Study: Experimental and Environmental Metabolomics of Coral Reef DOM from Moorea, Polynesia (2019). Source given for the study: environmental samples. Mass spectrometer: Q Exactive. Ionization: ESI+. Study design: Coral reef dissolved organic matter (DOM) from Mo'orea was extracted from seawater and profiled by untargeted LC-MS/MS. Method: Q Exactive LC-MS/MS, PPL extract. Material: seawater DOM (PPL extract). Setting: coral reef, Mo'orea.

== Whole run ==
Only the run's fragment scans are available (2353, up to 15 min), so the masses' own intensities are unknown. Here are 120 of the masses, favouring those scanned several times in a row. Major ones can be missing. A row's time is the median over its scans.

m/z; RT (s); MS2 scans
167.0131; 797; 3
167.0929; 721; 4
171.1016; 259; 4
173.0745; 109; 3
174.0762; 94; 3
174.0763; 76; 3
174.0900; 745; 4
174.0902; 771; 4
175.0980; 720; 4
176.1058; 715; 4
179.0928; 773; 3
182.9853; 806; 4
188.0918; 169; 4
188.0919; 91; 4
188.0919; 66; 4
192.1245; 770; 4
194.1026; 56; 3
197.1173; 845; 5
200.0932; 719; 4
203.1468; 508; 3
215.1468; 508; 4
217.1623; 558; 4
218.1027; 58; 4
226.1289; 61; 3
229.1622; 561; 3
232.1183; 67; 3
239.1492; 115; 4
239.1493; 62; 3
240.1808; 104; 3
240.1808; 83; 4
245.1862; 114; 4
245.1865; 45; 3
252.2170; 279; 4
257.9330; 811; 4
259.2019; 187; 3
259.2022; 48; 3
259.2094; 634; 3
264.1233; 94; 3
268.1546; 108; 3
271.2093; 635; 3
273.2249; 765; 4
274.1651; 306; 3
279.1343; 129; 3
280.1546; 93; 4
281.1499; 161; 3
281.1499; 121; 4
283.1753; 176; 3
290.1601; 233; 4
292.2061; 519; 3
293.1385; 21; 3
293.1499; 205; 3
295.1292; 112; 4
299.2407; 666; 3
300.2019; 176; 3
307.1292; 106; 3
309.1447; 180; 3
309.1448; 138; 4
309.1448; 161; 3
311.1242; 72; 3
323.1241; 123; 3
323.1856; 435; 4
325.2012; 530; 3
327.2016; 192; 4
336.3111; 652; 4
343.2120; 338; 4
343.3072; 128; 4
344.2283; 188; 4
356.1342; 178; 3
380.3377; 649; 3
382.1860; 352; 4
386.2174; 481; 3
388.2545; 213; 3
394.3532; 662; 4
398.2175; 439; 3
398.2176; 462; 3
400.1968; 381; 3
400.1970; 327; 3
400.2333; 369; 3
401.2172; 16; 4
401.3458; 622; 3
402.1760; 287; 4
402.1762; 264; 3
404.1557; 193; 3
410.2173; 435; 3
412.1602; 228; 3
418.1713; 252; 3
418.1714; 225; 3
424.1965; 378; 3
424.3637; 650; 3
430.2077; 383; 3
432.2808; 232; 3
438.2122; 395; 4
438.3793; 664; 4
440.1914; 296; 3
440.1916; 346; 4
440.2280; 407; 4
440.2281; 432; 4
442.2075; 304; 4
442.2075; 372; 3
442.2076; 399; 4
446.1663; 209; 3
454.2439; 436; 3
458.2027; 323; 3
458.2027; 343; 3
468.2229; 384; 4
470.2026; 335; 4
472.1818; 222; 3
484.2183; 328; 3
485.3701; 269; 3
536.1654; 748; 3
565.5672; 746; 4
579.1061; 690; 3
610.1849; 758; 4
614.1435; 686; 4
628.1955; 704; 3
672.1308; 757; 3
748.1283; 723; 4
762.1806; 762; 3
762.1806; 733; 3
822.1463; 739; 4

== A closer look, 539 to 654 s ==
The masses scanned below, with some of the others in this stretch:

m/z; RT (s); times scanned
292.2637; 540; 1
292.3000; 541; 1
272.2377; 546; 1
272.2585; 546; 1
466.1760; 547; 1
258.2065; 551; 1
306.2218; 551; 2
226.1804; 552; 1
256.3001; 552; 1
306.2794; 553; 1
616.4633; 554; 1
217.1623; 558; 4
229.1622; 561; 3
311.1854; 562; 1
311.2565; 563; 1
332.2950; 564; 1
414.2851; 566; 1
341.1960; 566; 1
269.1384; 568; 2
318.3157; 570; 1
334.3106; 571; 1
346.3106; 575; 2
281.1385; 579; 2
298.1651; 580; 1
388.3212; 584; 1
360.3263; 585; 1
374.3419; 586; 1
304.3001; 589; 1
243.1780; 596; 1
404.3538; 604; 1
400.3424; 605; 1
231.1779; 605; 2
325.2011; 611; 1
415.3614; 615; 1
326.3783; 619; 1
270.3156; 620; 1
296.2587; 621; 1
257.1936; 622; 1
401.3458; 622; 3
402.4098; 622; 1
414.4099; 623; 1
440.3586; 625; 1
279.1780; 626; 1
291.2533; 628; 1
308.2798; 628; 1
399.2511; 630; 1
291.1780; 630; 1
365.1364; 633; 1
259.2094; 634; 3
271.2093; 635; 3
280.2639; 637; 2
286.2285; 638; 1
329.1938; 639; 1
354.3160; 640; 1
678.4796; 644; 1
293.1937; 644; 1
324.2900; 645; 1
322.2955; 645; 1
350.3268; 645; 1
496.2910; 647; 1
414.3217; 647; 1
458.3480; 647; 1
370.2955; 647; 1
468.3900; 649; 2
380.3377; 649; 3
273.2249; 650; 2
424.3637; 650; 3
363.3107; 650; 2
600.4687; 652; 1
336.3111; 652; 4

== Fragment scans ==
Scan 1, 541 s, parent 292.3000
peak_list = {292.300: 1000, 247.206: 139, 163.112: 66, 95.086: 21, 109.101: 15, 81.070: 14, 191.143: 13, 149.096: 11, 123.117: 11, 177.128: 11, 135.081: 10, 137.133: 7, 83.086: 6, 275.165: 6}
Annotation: By mass alone: 123.117 C9H15+, 109.101 C8H13+, 95.086 C7H11+, 81.070 C6H9+.

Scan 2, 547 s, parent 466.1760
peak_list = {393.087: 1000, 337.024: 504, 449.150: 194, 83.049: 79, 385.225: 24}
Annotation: Precursor loses NH3 to 449.150. By mass alone: 83.049 C5H7O+.

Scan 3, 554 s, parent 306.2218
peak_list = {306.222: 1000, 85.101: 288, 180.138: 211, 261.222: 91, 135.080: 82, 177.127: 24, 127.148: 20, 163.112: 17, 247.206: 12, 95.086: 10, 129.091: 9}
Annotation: By mass alone: 127.148 C9H19+, 85.101 C6H13+.

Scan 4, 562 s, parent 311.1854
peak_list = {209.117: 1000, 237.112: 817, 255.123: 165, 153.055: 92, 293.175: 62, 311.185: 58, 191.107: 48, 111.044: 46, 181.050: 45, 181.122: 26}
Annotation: Ion C17H27O5+, likely [M+H]+ of C17H26O5; structure open. Estimated probability 0.83.
Peak formulas, by exact mass:
- 111.044 C6H7O2+
- 153.055 C8H9O3+
- 181.050 C9H9O4+
- 191.107 C12H15O2+
- 209.117 C12H17O3+
- 237.112 C13H17O4+
- 255.123 C13H19O5+
- 293.175 C17H25O4+
- 311.185 C17H27O5+ precursor

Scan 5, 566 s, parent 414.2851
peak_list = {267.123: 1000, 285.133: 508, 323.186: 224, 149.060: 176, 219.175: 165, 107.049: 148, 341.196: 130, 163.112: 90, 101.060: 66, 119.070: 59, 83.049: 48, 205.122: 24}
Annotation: Composition C22H40NO6+; not identified further. Much of the strong signal is not assigned to this ion.

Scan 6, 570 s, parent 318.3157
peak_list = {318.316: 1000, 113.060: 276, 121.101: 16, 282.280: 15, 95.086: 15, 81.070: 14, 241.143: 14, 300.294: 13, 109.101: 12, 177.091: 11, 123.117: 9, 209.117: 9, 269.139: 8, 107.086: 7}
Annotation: By mass alone: 121.101 C9H13+, 113.060 C6H9O2+, 95.086 C7H11+, 81.070 C6H9+.

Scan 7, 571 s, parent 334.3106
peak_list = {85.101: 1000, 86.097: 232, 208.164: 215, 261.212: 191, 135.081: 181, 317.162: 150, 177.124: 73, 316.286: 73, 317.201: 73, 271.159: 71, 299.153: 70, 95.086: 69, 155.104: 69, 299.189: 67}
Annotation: Tentative composition C22H40NO+. Estimated probability 0.82.
Peak formulas, by exact mass:
- 85.101 C6H13+
- 86.097 C5H12N+
- 95.086 C7H11+
- 135.081 C9H11O+

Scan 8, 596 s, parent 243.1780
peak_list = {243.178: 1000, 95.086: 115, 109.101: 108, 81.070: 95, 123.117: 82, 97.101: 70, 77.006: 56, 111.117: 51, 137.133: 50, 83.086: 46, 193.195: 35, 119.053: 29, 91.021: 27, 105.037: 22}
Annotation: Ion C14H27OS+, likely [M+H]+ of C14H26OS; structure open. Estimated probability 0.79.
Peak formulas, by exact mass:
- 77.006 C2H5OS+
- 81.070 C6H9+
- 83.086 C6H11+
- 91.021 C3H7OS+
- 95.086 C7H11+
- 97.101 C7H13+
- 105.037 C4H9OS+
- 109.101 C8H13+
- 111.117 C8H15+
- 119.053 C5H11OS+
- 123.117 C9H15+
- 137.133 C10H17+
- 193.195 C14H25+
- 243.178 C14H27OS+ precursor

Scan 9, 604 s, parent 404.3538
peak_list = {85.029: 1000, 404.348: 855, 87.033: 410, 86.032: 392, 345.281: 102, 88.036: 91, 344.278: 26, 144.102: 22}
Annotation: Precursor loses C3H9N to 345.281. By mass alone: 85.029 C4H5O2+.

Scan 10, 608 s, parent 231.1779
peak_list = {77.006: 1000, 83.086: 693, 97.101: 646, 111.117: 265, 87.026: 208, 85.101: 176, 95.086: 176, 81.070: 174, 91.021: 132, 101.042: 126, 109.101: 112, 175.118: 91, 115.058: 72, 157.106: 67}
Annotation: Ranked ion formulas (unconfirmed): C13H27OS+, score 0.77. The first would be C13H26OS as [M+H]+. Assuming C13H27OS+: fragment formulas: 115.058 C6H11S+, 111.117 C8H15+, 109.101 C8H13+, 101.042 C5H9S+, 97.101 C7H13+, 95.086 C7H11+, 91.021 C3H7OS+, 87.026 C4H7S+, 85.101 C6H13+, 83.086 C6H11+, 81.070 C6H9+, 77.006 C2H5OS+.

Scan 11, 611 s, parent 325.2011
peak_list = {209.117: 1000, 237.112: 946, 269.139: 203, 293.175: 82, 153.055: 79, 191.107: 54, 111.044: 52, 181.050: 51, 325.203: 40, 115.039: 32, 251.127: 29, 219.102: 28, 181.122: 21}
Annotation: Ion C18H29O5+, likely [M+H]+ of C18H28O5; structure open. Estimated probability 0.84.
Peak formulas, by exact mass:
- 111.044 C6H7O2+
- 153.055 C8H9O3+
- 181.050 C9H9O4+
- 191.107 C12H15O2+
- 209.117 C12H17O3+
- 237.112 C13H17O4+
- 269.139 C14H21O5+
- 293.175 C17H25O4+
- 325.203 C18H29O5+ precursor

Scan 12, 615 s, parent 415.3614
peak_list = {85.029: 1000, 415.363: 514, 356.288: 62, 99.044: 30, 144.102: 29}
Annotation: Probably CAR 17:0, C24H48NO4, as [M]+. The selected precursor is its M+1 isotope peak. Estimated probability 0.76.

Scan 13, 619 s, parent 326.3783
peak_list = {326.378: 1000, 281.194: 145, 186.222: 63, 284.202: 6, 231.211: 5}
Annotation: Tentative composition C22H48N+.

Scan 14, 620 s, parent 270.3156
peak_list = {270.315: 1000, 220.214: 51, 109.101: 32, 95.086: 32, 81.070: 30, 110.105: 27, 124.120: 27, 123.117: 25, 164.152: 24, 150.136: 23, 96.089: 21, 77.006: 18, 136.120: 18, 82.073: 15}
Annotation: Composition C18H40N+; not identified further. A better scan would help confirm this.

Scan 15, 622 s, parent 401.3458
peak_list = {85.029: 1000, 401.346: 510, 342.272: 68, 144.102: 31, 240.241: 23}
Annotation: Tentative composition C23H46NO4+. The selected precursor is its M+1 isotope peak. Estimated probability 0.51.

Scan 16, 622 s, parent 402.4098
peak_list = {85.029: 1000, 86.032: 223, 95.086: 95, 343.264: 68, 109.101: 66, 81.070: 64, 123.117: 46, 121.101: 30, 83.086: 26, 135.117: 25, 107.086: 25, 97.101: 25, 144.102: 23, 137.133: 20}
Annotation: By mass alone: 109.101 C8H13+, 95.086 C7H11+, 85.029 C4H5O2+, 81.070 C6H9+.

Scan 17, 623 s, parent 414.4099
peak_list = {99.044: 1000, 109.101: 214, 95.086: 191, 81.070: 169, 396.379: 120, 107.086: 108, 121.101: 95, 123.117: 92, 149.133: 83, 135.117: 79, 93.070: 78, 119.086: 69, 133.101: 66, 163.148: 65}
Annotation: By mass alone: 163.148 C12H19+, 149.133 C11H17+, 135.117 C10H15+, 133.101 C10H13+, 123.117 C9H15+, 121.101 C9H13+, 119.086 C9H11+, 109.101 C8H13+, 107.086 C8H11+, 99.044 C5H7O2+, 95.086 C7H11+, 93.070 C7H9+, 81.070 C6H9+.

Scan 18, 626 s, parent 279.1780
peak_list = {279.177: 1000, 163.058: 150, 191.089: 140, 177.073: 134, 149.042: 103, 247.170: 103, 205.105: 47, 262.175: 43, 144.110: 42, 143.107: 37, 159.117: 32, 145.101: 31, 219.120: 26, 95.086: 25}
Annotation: Tentative composition C17H27OS+. Estimated probability 0.81.
Peak formulas, by exact mass:
- 95.086 C7H11+
- 145.101 C11H13+
- 149.042 C9H9S+
- 159.117 C12H15+
- 163.058 C10H11S+
- 177.073 C11H13S+
- 191.089 C12H15S+
- 205.105 C13H17S+
- 219.120 C14H19S+
- 262.175 C17H26S+•
- 279.177 C17H27OS+ precursor

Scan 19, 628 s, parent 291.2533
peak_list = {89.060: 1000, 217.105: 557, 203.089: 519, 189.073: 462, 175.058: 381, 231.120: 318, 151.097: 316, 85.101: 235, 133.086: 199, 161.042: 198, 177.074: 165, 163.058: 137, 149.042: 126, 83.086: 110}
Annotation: [M+H]+ of C16H34O4; a weak lead is 2-[2-(2-decoxyethoxy)ethoxy]ethanol, CCCCCCCCCCOCCOCCOCCO or something close to it.

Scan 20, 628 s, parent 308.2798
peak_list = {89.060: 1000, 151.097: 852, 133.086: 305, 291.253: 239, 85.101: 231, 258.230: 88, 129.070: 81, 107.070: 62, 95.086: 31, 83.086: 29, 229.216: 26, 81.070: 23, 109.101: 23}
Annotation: Appears at about the same time as scan 19, and the two masses fit one molecule, C16H34O4, as [M+H]+ there and [M+NH4]+ here. [M+NH4]+ of C16H34O4; a weak lead is 2-[2-(2-decoxyethoxy)ethoxy]ethanol, CCCCCCCCCCOCCOCCOCCO or something close to it. Estimated probability 0.55.
Peak formulas, by exact mass:
- 85.101 C6H13+
- 107.070 C4H11O3+
- 151.097 C6H15O4+
- 291.253 C16H35O4+

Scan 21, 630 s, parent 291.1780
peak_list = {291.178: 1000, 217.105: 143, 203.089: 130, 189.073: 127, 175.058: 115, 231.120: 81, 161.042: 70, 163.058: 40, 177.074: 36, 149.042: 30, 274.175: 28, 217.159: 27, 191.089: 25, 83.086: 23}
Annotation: Tentative composition C18H27OS+. Estimated probability 0.90.
Peak formulas, by exact mass:
- 83.086 C6H11+
- 149.042 C9H9S+
- 161.042 C10H9S+
- 163.058 C10H11S+
- 175.058 C11H11S+
- 177.074 C11H13S+
- 189.073 C12H13S+
- 191.089 C12H15S+
- 203.089 C13H15S+
- 217.105 C14H17S+
- 217.159 C15H21O+
- 231.120 C15H19S+
- 274.175 C18H26S+•
- 291.178 C18H27OS+ precursor

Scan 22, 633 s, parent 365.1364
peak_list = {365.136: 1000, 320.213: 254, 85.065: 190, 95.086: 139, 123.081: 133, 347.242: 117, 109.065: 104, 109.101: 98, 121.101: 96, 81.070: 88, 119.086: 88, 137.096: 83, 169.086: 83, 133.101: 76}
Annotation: Ion C20H22NaO5+, likely [M+Na]+ of C20H22O5; structure open. Estimated probability 0.87.
Peak formulas, by exact mass:
- 81.070 C6H9+
- 85.065 C5H9O+
- 95.086 C7H11+
- 109.065 C7H9O+
- 109.101 C8H13+
- 119.086 C9H11+
- 121.101 C9H13+
- 123.081 C8H11O+
- 133.101 C10H13+
- 137.096 C9H13O+
- 169.086 C9H13O3+
- 365.136 C20H22NaO5+ precursor

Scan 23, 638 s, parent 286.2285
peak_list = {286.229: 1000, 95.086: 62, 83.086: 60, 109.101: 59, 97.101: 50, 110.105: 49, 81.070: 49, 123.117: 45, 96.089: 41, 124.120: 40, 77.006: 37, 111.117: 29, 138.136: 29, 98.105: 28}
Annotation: By mass alone: 123.117 C9H15+, 111.117 C8H15+, 109.101 C8H13+, 97.101 C7H13+, 95.086 C7H11+, 83.086 C6H11+, 81.070 C6H9+.

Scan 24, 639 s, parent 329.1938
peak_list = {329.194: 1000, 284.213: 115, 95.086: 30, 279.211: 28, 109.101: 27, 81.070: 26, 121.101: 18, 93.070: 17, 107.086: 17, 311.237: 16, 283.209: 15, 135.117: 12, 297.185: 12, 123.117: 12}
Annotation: By mass alone: 135.117 C10H15+, 123.117 C9H15+, 121.101 C9H13+, 109.101 C8H13+, 107.086 C8H11+, 95.086 C7H11+, 93.070 C7H9+, 81.070 C6H9+.

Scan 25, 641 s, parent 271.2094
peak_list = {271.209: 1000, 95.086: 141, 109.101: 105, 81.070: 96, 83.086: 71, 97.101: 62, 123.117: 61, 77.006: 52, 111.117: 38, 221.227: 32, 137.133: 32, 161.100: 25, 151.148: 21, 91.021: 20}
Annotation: Ion C16H31OS+, likely [M+H]+ of C16H30OS; structure open. Estimated probability 0.88.
Peak formulas, by exact mass:
- 77.006 C2H5OS+
- 81.070 C6H9+
- 83.086 C6H11+
- 91.021 C3H7OS+
- 95.086 C7H11+
- 97.101 C7H13+
- 109.101 C8H13+
- 111.117 C8H15+
- 123.117 C9H15+
- 137.133 C10H17+
- 151.148 C11H19+
- 161.100 C8H17OS+
- 221.227 C16H29+
- 271.209 C16H31OS+ precursor

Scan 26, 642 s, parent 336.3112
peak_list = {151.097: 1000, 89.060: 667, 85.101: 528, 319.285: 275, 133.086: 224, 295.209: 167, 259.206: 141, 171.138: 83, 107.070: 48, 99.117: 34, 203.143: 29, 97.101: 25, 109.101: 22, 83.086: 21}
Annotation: Likely Triethylene Glycol Monododecyl Ether, CCCCCCCCCCCCOCCOCCOCCO or a close isomer (C18H38O4, [M+NH4]+). Estimated probability 0.72.
Peak formulas, by exact mass:
- 85.101 C6H13+
- 107.070 C4H11O3+
- 151.097 C6H15O4+
- 171.138 C10H19O2+
- 319.285 C18H39O4+

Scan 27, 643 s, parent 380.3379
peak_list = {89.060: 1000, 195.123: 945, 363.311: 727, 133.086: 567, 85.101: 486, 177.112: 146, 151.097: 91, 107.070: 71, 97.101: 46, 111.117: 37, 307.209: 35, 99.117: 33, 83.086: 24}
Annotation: Precursor loses NH3 to 363.311. By mass alone: 151.097 C6H15O4+, 133.086 C6H13O3+, 107.070 C4H11O3+, 89.060 C4H9O2+, 85.101 C6H13+.

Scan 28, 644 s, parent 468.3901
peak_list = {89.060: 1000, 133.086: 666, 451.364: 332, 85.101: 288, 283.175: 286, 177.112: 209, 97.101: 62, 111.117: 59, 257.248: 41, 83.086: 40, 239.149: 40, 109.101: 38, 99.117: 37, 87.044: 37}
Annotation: Ion C24H54NO7+, likely [M+NH4]+ of C24H50O7; structure open. Estimated probability 0.81. Class: Organooxygen compounds.
Ranked candidates for C24H50O7 [M+NH4]+:
- 38% Hexaethylene glycol monododecyl ether, CCCCCCCCCCCCOCCOCCOCCOCCOCCOCCO
- 5% CCCCCCCCCCC(C)OCCOCCOCCOCCOCCOCCO (in silico)
- 57% not listed
Peak formulas, by exact mass:
- 83.086 C6H11+
- 85.101 C6H13+
- 97.101 C7H13+
- 111.117 C8H15+
- 257.248 C16H33O2+
- 283.175 C12H27O7+
- 451.364 C24H51O7+

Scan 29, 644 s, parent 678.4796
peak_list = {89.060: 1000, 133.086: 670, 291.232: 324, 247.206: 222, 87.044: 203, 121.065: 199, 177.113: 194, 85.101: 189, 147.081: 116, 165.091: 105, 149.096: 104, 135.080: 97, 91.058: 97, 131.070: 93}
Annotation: [M+NH4]+ of C35H64O11; a weak lead is CCCCCCCCCc1ccc(OCCOCCOCCOCCOCCOCCOCCOCCOCCOCCO)cc1 or something close to it. Estimated probability 0.52.
Ranked candidates for C35H64O11 [M+NH4]+:
- 18% CCCCCCCCCc1ccc(OCCOCCOCCOCCOCCOCCOCCOCCOCCOCCO)cc1
- 14% CCCCCCC(C)(C)c1ccc(OCCOCCOCCOCCOCCOCCOCCOCCOCCOCCO)cc1
- 6% CC(C)CC(C)CC(C)c1ccc(OCCOCCOCCOCCOCCOCCOCCOCCOCCOCCO)cc1
- 62% not listed
Peak formulas, by exact mass:
- 85.101 C6H13+
- 87.044 C4H7O2+
- 89.060 C4H9O2+
- 121.065 C8H9O+
- 131.070 C6H11O3+
- 133.086 C6H13O3+
- 135.080 C9H11O+
- 147.081 C10H11O+
- 149.096 C10H13O+
- 165.091 C10H13O2+
- 177.113 C8H17O4+
- 247.206 C17H27O+
- 291.232 C19H31O2+

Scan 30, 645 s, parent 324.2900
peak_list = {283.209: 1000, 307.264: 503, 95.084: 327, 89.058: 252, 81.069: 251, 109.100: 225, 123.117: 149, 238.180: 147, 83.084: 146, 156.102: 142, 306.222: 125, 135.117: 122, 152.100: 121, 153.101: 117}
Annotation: Composition C20H38NO2+; not identified further. A better scan would help confirm this.

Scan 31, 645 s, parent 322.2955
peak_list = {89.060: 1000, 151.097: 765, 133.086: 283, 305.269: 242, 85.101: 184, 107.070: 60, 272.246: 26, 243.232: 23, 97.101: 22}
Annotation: [M+NH4]+ of C17H36O4; a weak lead is 2-[2-(2-undecoxyethoxy)ethoxy]ethanol, CCCCCCCCCCCOCCOCCOCCO or something close to it. Estimated probability 0.69.
Peak formulas, by exact mass:
- 85.101 C6H13+
- 107.070 C4H11O3+
- 151.097 C6H15O4+
- 305.269 C17H37O4+

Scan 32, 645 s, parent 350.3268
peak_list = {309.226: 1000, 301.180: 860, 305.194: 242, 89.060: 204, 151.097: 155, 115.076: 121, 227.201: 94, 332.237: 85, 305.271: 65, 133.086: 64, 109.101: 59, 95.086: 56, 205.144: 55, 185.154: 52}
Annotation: Tentative composition C19H44NO4+.

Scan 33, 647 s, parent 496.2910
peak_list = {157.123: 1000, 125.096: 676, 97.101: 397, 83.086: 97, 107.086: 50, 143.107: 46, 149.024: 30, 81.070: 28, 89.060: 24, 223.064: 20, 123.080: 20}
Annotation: Tentative composition C26H42NO8+. A better scan would help confirm this. Estimated probability 0.78.
Peak formulas, by exact mass:
- 83.086 C6H11+
- 97.101 C7H13+
- 107.086 C8H11+
- 125.096 C8H13O+
- 143.107 C8H15O2+
- 157.123 C9H17O2+

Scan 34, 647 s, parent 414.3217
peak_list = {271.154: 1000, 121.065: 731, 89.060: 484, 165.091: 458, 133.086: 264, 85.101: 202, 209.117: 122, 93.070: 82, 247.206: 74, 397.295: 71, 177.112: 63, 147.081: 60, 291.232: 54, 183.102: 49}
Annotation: Ion C23H44NO5+, likely [M+NH4]+ of C23H40O5; structure open. Estimated probability 1.00.
Peak formulas, by exact mass:
- 85.101 C6H13+
- 93.070 C7H9+
- 121.065 C8H9O+
- 147.081 C10H11O+
- 165.091 C10H13O2+
- 183.102 C10H15O3+
- 209.117 C12H17O3+
- 271.154 C14H23O5+
- 397.295 C23H41O5+

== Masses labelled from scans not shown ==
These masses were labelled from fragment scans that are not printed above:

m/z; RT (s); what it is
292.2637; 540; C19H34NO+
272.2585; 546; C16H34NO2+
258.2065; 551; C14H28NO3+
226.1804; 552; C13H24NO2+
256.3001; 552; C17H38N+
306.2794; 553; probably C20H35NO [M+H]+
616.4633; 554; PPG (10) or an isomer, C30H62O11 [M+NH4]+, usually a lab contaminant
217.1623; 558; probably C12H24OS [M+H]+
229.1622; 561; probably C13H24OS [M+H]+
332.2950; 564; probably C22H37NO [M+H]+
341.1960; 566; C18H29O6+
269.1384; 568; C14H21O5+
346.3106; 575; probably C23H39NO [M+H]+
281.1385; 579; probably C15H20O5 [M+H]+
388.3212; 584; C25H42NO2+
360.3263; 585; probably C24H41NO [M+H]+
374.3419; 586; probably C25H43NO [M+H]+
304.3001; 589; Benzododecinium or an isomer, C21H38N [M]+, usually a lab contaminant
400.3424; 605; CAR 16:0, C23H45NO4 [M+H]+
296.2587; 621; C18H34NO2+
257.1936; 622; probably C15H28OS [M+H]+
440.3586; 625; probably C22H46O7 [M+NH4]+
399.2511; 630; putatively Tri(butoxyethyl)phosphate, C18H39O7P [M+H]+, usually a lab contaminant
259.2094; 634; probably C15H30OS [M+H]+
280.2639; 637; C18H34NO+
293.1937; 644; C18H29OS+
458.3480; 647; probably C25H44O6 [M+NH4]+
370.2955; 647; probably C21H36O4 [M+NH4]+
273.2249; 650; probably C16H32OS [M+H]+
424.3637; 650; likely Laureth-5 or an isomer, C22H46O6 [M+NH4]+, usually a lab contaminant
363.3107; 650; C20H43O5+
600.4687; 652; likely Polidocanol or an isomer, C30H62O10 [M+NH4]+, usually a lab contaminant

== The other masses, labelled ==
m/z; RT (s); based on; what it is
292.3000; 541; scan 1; unknown
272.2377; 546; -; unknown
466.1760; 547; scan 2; unknown
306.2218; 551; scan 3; unknown
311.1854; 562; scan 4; probably C17H26O5 [M+H]+
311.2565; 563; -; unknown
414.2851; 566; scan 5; probably C22H40NO6+ (the spectrum may be mixed)
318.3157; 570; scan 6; unknown
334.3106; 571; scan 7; tentatively C22H40NO+
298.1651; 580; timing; probably [M+NH4]+ of the molecule that gives 281.1385 (C15H20O5)
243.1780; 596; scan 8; probably C14H26OS [M+H]+
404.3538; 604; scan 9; unknown
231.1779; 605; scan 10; unknown
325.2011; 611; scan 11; probably C18H28O5 [M+H]+
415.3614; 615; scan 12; perhaps an isotope peak of C24H48NO4+
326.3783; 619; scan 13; tentatively C22H48N+
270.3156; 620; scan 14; probably C18H40N+
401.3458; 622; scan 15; perhaps an isotope peak of C23H46NO4+
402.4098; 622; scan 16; unknown
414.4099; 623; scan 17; unknown
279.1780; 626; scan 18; tentatively C17H27OS+
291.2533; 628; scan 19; tentatively 2-[2-(2-decoxyethoxy)ethoxy]ethanol or an isomer, C16H34O4 [M+H]+, usually a lab contaminant
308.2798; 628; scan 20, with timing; probably [M+NH4]+ of the molecule that gives 291.2533 (tentatively 2-[2-(2-decoxyethoxy)ethoxy]ethanol or an isomer), usually a lab contaminant
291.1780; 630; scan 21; tentatively C18H27OS+
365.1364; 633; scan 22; probably C20H22O5 [M+Na]+
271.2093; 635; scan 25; probably C16H30OS [M+H]+
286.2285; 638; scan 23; unknown
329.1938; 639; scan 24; unknown
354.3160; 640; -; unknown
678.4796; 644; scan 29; tentatively CCCCCCCCCc1ccc(OCCOCCOCCOCCOCCOCCOCCOCCOCCOCCO)cc1 or an isomer, C35H64O11 [M+NH4]+, usually a lab contaminant
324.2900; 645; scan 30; probably C20H38NO2+
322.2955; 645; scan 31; tentatively 2-[2-(2-undecoxyethoxy)ethoxy]ethanol or an isomer, C17H36O4 [M+NH4]+, usually a lab contaminant
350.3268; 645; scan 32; tentatively C19H44NO4+, in a PEG-type series, so probably a contaminant
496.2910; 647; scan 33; tentatively C26H42NO8+
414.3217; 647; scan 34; probably C23H40O5 [M+NH4]+
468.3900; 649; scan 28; probably C24H50O7 [M+NH4]+, in a PEG-type series, so probably a contaminant
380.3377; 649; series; likely a PEG-type polymer or detergent, one of a series 44.026 Da apart in neutral mass
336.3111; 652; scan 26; likely Triethylene Glycol Monododecyl Ether or an isomer, C18H38O4 [M+NH4]+, usually a lab contaminant

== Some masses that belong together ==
- At 579 s, 2 masses probably come from one molecule, C15H20O5: 281.1385 [M+H]+ and 298.1651 [M+NH4]+.
- At 628 s, 2 masses probably come from one molecule, tentatively 2-[2-(2-decoxyethoxy)ethoxy]ethanol or an isomer (C16H34O4), usually a lab contaminant: 291.2533 [M+H]+ and 308.2798 [M+NH4]+.